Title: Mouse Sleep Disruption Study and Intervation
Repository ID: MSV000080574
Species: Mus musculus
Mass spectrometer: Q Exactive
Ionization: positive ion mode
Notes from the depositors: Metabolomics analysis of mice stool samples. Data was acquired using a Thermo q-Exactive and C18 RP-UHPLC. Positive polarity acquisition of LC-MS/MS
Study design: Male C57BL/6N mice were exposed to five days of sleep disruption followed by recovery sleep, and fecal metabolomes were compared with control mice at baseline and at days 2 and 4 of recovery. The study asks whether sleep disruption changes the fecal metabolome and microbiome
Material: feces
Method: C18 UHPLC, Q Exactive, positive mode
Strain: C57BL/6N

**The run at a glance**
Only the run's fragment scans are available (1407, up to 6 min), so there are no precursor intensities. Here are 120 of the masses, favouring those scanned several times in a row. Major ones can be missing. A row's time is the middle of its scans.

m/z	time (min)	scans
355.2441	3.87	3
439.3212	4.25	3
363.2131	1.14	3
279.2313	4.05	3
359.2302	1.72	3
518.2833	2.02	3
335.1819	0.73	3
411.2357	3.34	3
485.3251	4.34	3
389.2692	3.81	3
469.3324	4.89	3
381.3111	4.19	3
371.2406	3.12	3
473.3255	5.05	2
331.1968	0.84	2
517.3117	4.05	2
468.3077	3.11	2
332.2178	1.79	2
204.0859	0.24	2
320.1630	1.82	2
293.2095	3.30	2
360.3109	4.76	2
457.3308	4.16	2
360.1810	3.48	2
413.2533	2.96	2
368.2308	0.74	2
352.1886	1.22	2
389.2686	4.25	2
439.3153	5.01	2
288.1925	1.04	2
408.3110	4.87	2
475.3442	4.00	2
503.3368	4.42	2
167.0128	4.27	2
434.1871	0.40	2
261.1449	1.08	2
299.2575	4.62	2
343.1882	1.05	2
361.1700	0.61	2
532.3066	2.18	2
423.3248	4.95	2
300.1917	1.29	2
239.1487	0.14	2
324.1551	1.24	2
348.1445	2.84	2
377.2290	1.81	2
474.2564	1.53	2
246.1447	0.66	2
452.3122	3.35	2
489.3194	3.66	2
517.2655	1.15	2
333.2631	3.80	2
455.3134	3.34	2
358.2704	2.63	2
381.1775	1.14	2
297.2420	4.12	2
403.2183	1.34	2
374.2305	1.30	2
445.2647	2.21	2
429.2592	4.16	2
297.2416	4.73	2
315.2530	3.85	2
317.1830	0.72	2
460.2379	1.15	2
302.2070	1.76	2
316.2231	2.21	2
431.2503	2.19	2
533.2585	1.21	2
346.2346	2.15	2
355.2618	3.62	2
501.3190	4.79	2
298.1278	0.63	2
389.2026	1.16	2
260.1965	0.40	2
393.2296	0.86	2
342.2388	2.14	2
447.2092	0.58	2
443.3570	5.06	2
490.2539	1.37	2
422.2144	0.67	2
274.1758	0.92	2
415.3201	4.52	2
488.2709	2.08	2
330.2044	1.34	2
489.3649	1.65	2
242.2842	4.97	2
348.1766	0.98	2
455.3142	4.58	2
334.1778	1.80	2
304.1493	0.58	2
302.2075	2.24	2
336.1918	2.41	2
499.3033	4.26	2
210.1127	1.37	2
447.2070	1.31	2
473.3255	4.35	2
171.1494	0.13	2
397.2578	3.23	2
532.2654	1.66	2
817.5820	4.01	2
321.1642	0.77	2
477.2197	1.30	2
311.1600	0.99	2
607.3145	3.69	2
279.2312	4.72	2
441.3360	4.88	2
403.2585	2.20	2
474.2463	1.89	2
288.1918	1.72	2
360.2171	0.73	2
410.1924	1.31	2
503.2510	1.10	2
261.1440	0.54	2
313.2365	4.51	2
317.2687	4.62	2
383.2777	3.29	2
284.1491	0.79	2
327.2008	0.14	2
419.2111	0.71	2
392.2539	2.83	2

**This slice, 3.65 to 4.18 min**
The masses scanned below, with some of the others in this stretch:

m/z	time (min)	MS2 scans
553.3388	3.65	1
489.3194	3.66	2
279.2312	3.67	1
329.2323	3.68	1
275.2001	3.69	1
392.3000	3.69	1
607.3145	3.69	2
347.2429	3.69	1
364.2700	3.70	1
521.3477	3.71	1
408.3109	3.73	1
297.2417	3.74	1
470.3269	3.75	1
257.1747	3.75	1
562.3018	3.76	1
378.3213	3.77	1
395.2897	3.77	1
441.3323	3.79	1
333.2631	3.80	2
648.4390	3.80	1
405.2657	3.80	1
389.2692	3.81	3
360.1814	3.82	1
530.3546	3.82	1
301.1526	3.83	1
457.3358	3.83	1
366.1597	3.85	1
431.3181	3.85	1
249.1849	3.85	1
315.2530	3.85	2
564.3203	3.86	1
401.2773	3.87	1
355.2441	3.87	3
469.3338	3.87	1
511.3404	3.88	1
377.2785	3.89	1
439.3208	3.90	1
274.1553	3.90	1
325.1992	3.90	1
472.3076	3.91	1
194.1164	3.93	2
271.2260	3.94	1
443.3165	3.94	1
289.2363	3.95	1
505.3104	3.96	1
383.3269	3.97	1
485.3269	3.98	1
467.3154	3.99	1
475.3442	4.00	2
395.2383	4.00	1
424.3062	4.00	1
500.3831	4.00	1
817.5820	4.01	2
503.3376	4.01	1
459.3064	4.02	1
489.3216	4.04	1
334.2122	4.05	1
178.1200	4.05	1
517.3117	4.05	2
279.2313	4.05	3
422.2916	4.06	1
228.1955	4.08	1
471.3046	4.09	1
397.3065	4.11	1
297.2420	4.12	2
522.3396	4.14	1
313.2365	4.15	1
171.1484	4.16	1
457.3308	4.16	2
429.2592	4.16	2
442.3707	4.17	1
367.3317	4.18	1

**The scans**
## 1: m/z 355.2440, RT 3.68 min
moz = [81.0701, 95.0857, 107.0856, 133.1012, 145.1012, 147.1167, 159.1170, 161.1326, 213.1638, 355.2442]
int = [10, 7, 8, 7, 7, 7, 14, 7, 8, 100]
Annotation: By mass alone: 159.1170 C12H15+, 133.1012 C10H13+, 107.0856 C8H11+, 95.0857 C7H11+, 81.0701 C6H9+.

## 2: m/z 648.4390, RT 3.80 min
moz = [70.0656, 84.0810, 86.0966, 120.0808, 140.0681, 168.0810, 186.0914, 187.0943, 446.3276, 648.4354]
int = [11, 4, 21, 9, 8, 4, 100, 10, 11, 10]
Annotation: By mass alone: 86.0966 C5H12N+, 70.0656 C4H8N+. Possible markers: 86.0966 (leucine or isoleucine immonium).

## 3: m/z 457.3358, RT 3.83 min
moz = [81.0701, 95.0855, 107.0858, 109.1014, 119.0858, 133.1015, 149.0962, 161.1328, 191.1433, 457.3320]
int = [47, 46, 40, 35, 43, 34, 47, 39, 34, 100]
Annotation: By mass alone: 161.1328 C12H17+, 119.0858 C9H11+, 107.0858 C8H11+, 95.0855 C7H11+, 81.0701 C6H9+. Formula candidates: C23H45N4O5+ 0.16.

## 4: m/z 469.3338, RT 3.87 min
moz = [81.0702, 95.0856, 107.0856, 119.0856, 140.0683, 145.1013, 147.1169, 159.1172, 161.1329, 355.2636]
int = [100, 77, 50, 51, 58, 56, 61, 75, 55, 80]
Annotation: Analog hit: Asiatic Acid | CC1CCC2(C(=O)O)CCC3(C)C(=CCC4C5(C)CC(O)C(O)C(C)(CO)C5CCC43C)C2C1C | [M+H-H2O]+ | delta -2.0157 | -H2. (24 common, 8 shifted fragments) Ion formula C30H45O4+. The scaffold is a hypothesis.

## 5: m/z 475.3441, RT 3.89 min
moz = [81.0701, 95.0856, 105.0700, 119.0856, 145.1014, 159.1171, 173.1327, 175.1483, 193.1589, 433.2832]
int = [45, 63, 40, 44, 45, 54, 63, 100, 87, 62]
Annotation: By mass alone: 173.1327 C13H17+, 159.1171 C12H15+, 145.1014 C11H13+, 95.0856 C7H11+, 81.0701 C6H9+.

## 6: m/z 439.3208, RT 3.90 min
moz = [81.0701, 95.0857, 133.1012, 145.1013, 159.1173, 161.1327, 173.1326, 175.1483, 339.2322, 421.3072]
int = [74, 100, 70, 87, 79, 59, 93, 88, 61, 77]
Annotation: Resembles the [M+H-H2O]+ spectrum of 9-acetyl-17-hydroxy-10,14-dimethyl-20-oxahexacyclo[11.9.0.0<2,10>.0<4,9>.0<14, 19>.0<19,21>]docosane (CC(=O)C12CCCCC1CC1C3CC4OC45CC(O)CCC5(C)C3CCC12C, m/z 369.2788); the precursor differs by +C4H6O. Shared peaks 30, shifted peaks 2. Ion formula C29H43O3+. The scaffold is a hypothesis.

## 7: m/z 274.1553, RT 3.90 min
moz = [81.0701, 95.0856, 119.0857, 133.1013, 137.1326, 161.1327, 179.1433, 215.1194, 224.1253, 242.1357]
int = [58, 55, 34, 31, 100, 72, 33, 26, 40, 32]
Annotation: By mass alone: 161.1327 C12H17+, 137.1326 C10H17+, 119.0857 C9H11+, 95.0856 C7H11+, 81.0701 C6H9+. Formula candidates: C15H20N3O2+ 0.16.

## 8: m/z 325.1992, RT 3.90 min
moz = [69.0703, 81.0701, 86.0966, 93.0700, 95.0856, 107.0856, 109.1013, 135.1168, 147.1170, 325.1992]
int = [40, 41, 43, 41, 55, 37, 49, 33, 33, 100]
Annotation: By mass alone: 109.1013 C8H13+, 95.0856 C7H11+, 93.0700 C7H9+, 86.0966 C5H12N+, 81.0701 C6H9+. Possible markers: 86.0966 (leucine or isoleucine immonium).

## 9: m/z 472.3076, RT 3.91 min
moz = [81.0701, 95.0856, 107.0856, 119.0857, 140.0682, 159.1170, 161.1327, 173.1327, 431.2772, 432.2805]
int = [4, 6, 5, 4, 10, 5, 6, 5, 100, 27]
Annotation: By mass alone: 173.1327 C13H17+, 161.1327 C12H17+, 159.1170 C12H15+, 107.0856 C8H11+, 95.0856 C7H11+. Formula candidates: C28H42NO5+ 0.14.

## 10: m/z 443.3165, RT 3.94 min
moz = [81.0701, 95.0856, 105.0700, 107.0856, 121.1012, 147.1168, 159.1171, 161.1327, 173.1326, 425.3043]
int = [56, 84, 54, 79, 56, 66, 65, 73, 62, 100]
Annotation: By mass alone: 161.1327 C12H17+, 159.1171 C12H15+, 147.1168 C11H15+, 107.0856 C8H11+, 95.0856 C7H11+.

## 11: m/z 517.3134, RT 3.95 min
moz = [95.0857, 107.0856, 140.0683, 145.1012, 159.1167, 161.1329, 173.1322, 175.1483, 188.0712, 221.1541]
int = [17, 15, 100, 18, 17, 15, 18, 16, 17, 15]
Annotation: By mass alone: 173.1322 C13H17+, 159.1167 C12H15+, 145.1012 C11H13+, 107.0856 C8H11+, 95.0857 C7H11+.

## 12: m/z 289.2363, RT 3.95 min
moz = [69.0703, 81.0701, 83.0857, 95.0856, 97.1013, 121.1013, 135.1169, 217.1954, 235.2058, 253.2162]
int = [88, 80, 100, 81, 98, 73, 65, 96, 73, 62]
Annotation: Neutral losses: 2 H2O to 253.2162, 3 H2O to 235.2058. Likely formula C16H32O4 ([M+H]+, ion C16H33O4+). Likely class: Fatty Acyls.
Possible structures for C16H32O4 [M+H]+ (probability):
- 10,16-dihydroxyhexadecanoic acid, O=C(O)CCCCCCCCC(O)CCCCCCO (0.13)
- 9,16-dihydroxy-palmitic acid, O=C(O)CCCCCCCC(O)CCCCCCCO (0.05)
- 11,16-dihydroxyhexadecanoic acid, O=C(O)CCCCCCCCCC(O)CCCCCO (0.03)
- not listed (0.79)

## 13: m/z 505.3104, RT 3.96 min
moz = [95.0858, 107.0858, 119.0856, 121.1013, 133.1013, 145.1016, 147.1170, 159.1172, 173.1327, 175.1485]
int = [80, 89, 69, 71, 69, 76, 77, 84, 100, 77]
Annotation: By mass alone: 173.1327 C13H17+, 159.1172 C12H15+, 147.1170 C11H15+, 107.0858 C8H11+, 95.0858 C7H11+. Formula candidates: C36H41O2+ 0.33; C24H45N2O9+ 0.08.

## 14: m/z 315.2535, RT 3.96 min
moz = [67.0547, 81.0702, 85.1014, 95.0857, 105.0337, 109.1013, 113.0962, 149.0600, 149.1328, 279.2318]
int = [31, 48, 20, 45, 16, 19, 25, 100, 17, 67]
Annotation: Neutral losses: 2 H2O to 279.2318. The ion is C18H35O4+. This ion alone may not settle the call.

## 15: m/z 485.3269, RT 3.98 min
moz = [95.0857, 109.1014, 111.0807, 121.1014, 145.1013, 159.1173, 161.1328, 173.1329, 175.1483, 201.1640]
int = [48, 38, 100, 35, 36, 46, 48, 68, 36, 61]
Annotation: Likely formula C30H44O5 ([M+H]+, ion C30H45O5+). Likely class: Prenol lipids.

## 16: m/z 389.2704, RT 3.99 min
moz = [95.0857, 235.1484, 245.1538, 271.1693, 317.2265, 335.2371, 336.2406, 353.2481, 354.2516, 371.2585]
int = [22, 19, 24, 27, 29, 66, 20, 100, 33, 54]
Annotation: The ion is C24H37O4+. Likely class: Steroids and steroid derivatives.

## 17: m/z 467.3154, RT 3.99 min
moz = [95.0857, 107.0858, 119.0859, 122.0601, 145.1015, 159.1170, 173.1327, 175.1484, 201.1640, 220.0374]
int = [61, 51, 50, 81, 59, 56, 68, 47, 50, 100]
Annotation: Elutes with scan 15, and together they fit one molecule, C30H44O5, as [M+H]+ there and [M+H-H2O]+ here. The ion is then C30H43O4+.

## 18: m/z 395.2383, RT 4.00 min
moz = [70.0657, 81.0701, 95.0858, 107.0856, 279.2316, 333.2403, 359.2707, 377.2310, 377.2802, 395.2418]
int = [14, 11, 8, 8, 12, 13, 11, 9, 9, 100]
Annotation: By mass alone: 107.0856 C8H11+, 95.0858 C7H11+, 81.0701 C6H9+, 70.0657 C4H8N+. Possible markers: 70.0657 (proline immonium).

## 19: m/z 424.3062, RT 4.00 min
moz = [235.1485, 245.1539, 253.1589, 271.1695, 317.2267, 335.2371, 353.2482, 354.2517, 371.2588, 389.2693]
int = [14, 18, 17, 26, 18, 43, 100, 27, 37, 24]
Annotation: Neutral losses: H2O + NH3 to 389.2693. [M+NH4]+ of C24H38O5; best candidate, uncertain: 7-Ketodeoxycholic acid, CC(CCC(=O)O)C1CCC2C3C(=O)CC4CC(O)CCC4(C)C3CC(O)C12C. Likely class: Steroids and steroid derivatives.
Possible structures for C24H38O5 [M+NH4]+ (probability):
- 7-Ketodeoxycholic acid, CC(CCC(=O)O)C1CCC2C3C(=O)CC4CC(O)CCC4(C)C3CC(O)C12C (0.66)
- not listed (0.34)

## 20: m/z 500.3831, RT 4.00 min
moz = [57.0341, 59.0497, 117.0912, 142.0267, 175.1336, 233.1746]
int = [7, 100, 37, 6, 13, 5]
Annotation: Fragment formulas: 175.1336 C9H19O3+, 117.0912 C6H13O2+, 59.0497 C3H7O+. [M+NH4]+ of C24H50O9; best candidate, uncertain: PPG (8), CC(O)COC(C)COC(C)COC(C)COC(C)COC(C)COC(C)COC(C)CO. Likely class: Organooxygen compounds.
Possible structures for C24H50O9 [M+NH4]+ (probability):
- PPG (8), CC(O)COC(C)COC(C)COC(C)COC(C)COC(C)COC(C)COC(C)CO (0.70)
- CC(O)COC(C)COC(C)COC(C)COCC(C)OCC(C)OCC(C)OCC(C)O (0.06)
- not listed (0.24)

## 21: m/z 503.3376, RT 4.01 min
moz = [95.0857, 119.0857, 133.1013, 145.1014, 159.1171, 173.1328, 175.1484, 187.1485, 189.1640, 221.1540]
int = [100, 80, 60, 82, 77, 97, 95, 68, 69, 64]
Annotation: Formula C30H46O6, ion [M+H]+. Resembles ilexgeninA (C1CC2(C)C(CC=C3C4C(C(=O)O)(CCC(C)C4(C)O)CCC32C)C2(C)CCC(O)C(C)(C(=O)O)C12) but not peak for peak; possibly an isomer. Belongs to Prenol lipids.

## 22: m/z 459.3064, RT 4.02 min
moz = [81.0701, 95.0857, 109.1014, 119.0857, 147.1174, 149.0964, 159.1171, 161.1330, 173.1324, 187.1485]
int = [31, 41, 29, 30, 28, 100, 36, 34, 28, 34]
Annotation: By mass alone: 161.1330 C12H17+, 159.1171 C12H15+, 149.0964 C10H13O+, 95.0857 C7H11+, 81.0701 C6H9+. Formula candidates: C23H43N2O7+ 0.64; C26H44NaO5+ 0.11. If right, neutral C23H42N2O7, [M+H]+.

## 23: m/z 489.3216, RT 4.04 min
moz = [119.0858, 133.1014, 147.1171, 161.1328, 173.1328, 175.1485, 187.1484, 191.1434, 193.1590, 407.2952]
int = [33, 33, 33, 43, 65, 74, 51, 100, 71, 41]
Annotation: Assigned ions: 193.1590 C13H21O+, 191.1434 C13H19O+, 175.1485 C13H19+, 173.1328 C13H17+. Likely formula C29H44O6 ([M+H]+, ion C29H45O6+).
Possible structures for C29H44O6 [M+H]+ (probability):
- CC1(C)CCC2(C(=O)O)CCC3=C(CCC4C3(C)CCC3C4(C)CC(O)C(O)C3(C)C(=O)O)C2C1 (0.16)
- not listed (0.84)

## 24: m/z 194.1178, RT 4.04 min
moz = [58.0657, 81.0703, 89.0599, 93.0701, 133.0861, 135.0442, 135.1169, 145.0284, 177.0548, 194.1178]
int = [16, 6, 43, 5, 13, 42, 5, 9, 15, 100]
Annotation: The ion is C11H16NO2+.
Possible structures for C11H16NO2 [M]+ (probability):
- (4-carboxyphenyl)methyl-trimethylazanium, C[N+](C)(C)Cc1ccc(C(=O)O)cc1 (0.15)
- not listed (0.85)

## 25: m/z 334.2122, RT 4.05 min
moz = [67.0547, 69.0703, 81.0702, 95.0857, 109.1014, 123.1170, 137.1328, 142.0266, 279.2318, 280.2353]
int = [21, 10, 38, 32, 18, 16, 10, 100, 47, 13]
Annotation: By mass alone: 123.1170 C9H15+, 109.1014 C8H13+, 95.0857 C7H11+, 81.0702 C6H9+, 67.0547 C5H7+.

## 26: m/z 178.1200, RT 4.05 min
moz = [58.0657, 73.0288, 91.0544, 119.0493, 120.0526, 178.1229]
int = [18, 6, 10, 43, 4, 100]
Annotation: Likely formula C11H15NO ([M+H]+, ion C11H16NO+).

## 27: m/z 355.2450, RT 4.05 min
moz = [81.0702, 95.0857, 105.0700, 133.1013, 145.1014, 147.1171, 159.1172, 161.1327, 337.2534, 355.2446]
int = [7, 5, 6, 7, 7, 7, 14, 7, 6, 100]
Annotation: Best formula C18H36O5 as [M+Na]+; not identified further.

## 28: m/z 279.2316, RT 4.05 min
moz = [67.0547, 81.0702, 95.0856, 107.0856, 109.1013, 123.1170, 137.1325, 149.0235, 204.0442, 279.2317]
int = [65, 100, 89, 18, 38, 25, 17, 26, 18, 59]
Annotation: Fragments: 95.0856 C7H11+, 81.0702 C6H9+. The ion is C18H31O2+. Likely class: Fatty Acyls.

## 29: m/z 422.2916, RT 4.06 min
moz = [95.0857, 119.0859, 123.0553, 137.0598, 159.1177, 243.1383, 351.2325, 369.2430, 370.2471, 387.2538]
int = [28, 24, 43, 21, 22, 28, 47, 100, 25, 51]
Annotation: Fragment formulas: 387.2538 C24H35O4+, 369.2430 C24H33O3+, 351.2325 C24H31O2+, 159.1177 C12H15+, 119.0859 C9H11+, 95.0857 C7H11+. Likely formula C24H36O5 ([M+NH4]+, ion C24H40NO5+). Likely class: Steroids and steroid derivatives.

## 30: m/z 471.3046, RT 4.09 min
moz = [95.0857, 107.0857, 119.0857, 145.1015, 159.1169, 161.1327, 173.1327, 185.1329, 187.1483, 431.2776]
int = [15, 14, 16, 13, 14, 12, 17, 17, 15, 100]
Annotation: By mass alone: 173.1327 C13H17+, 159.1169 C12H15+, 119.0857 C9H11+, 107.0857 C8H11+, 95.0857 C7H11+. Formula candidates: C24H43N2O7+ 0.10.

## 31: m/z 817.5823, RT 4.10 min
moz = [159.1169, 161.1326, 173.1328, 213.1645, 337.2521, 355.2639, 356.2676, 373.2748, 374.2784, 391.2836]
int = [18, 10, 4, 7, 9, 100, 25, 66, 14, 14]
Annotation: The ion is C48H81O10+. Likely class: Steroids and steroid derivatives.

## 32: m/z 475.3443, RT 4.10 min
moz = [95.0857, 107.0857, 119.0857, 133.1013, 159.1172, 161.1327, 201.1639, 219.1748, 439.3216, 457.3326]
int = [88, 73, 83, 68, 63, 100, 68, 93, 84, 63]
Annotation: Fragments: 219.1748 C15H23O+, 161.1327 C12H17+. The ion is C29H47O5+.

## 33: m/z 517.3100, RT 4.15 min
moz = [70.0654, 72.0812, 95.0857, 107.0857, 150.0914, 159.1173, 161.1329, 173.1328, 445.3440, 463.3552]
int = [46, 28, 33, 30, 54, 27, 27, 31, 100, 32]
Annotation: By mass alone: 173.1328 C13H17+, 107.0857 C8H11+, 95.0857 C7H11+, 72.0812 C4H10N+, 70.0654 C4H8N+. Possible markers: 70.0654 (proline immonium). Formula candidates: C29H45N2O4S+ 0.13.

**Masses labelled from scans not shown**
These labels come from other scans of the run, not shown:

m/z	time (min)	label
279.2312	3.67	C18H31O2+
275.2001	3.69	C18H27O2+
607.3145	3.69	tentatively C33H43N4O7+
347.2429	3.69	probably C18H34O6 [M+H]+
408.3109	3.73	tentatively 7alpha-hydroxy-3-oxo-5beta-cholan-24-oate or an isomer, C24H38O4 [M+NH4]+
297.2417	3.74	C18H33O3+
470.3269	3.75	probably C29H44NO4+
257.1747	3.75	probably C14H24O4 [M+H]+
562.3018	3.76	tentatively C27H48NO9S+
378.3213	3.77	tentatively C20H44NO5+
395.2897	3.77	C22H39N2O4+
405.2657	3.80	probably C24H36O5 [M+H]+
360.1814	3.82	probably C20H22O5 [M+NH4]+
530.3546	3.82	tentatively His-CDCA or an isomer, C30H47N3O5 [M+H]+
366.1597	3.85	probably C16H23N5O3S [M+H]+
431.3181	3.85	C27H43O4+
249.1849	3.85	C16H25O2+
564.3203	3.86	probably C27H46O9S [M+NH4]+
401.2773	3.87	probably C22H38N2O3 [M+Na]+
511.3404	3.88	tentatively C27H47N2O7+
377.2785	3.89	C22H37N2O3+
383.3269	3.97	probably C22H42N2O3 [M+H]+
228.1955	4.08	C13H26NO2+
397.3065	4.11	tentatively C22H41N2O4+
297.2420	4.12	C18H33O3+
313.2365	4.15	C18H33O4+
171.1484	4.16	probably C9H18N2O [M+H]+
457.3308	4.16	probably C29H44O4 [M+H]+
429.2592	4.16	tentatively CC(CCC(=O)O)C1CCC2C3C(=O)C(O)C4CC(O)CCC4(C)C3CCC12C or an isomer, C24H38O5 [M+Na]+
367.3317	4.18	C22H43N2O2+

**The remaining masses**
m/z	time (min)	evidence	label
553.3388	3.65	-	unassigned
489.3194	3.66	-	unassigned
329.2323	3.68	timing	probably [M+H-H2O]+ of the molecule that gives 347.2429 (C18H34O6)
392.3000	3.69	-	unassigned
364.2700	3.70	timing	probably [M+NH4]+ of the molecule that gives 347.2429 (C18H34O6)
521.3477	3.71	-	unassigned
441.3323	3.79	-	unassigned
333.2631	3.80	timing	probably [M+H]+ of the molecule that gives 355.2441 (C18H36O5)
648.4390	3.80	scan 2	unassigned
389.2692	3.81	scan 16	C24H37O4+
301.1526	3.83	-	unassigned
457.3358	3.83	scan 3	unassigned
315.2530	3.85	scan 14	probably C18H35O4+
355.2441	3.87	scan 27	probably C18H36O5 [M+Na]+
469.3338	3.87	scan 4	C30H45O4+
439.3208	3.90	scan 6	C29H43O3+
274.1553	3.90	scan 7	unassigned
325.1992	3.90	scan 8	unassigned
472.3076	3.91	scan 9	unassigned
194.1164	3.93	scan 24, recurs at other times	C11H16NO2+ (perhaps background, or a peak's tail)
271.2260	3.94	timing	probably [M+H-H2O]+ of the molecule that gives 289.2363 (C16H32O4)
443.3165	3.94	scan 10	unassigned
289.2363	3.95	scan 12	probably C16H32O4 [M+H]+
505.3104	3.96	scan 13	unassigned
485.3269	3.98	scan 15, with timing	probably [M+H-H2O]+ of the molecule that gives 503.3376 (tentatively ilexgeninA or an isomer)
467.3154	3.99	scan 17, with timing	probably [M+H-2H2O]+ of the molecule that gives 503.3376 (tentatively ilexgeninA or an isomer)
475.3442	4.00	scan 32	C29H47O5+
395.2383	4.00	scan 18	unassigned
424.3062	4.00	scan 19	tentatively 7-Ketodeoxycholic acid, C24H38O5 [M+NH4]+
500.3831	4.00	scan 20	tentatively PPG (8), C24H50O9 [M+NH4]+, usually a lab contaminant
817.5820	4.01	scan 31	C48H81O10+
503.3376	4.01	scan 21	tentatively ilexgeninA or an isomer, C30H46O6 [M+H]+
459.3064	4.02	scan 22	unassigned
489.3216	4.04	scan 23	probably C29H44O6 [M+H]+
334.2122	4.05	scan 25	unassigned
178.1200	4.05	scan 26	probably C11H15NO [M+H]+
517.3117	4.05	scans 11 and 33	unassigned
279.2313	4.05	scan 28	C18H31O2+
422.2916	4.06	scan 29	probably C24H36O5 [M+NH4]+
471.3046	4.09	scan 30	unassigned
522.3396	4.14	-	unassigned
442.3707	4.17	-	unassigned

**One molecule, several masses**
- At 3.69 min, 3 masses probably come from one molecule, C18H34O6: 347.2429 [M+H]+, 364.2700 [M+NH4]+ and 329.2323 [M+H-H2O]+.
- At 3.87 min, 2 masses probably come from one molecule, C18H36O5: 355.2441 [M+Na]+ and 333.2631 [M+H]+.
- At 3.95 min, 2 masses probably come from one molecule, C16H32O4: 289.2363 [M+H]+ and 271.2260 [M+H-H2O]+.
- At 4.01 min, 3 masses probably come from one molecule, tentatively ilexgeninA or an isomer (C30H46O6): 503.3376 [M+H]+, 485.3269 [M+H-H2O]+ and 467.3154 [M+H-2H2O]+.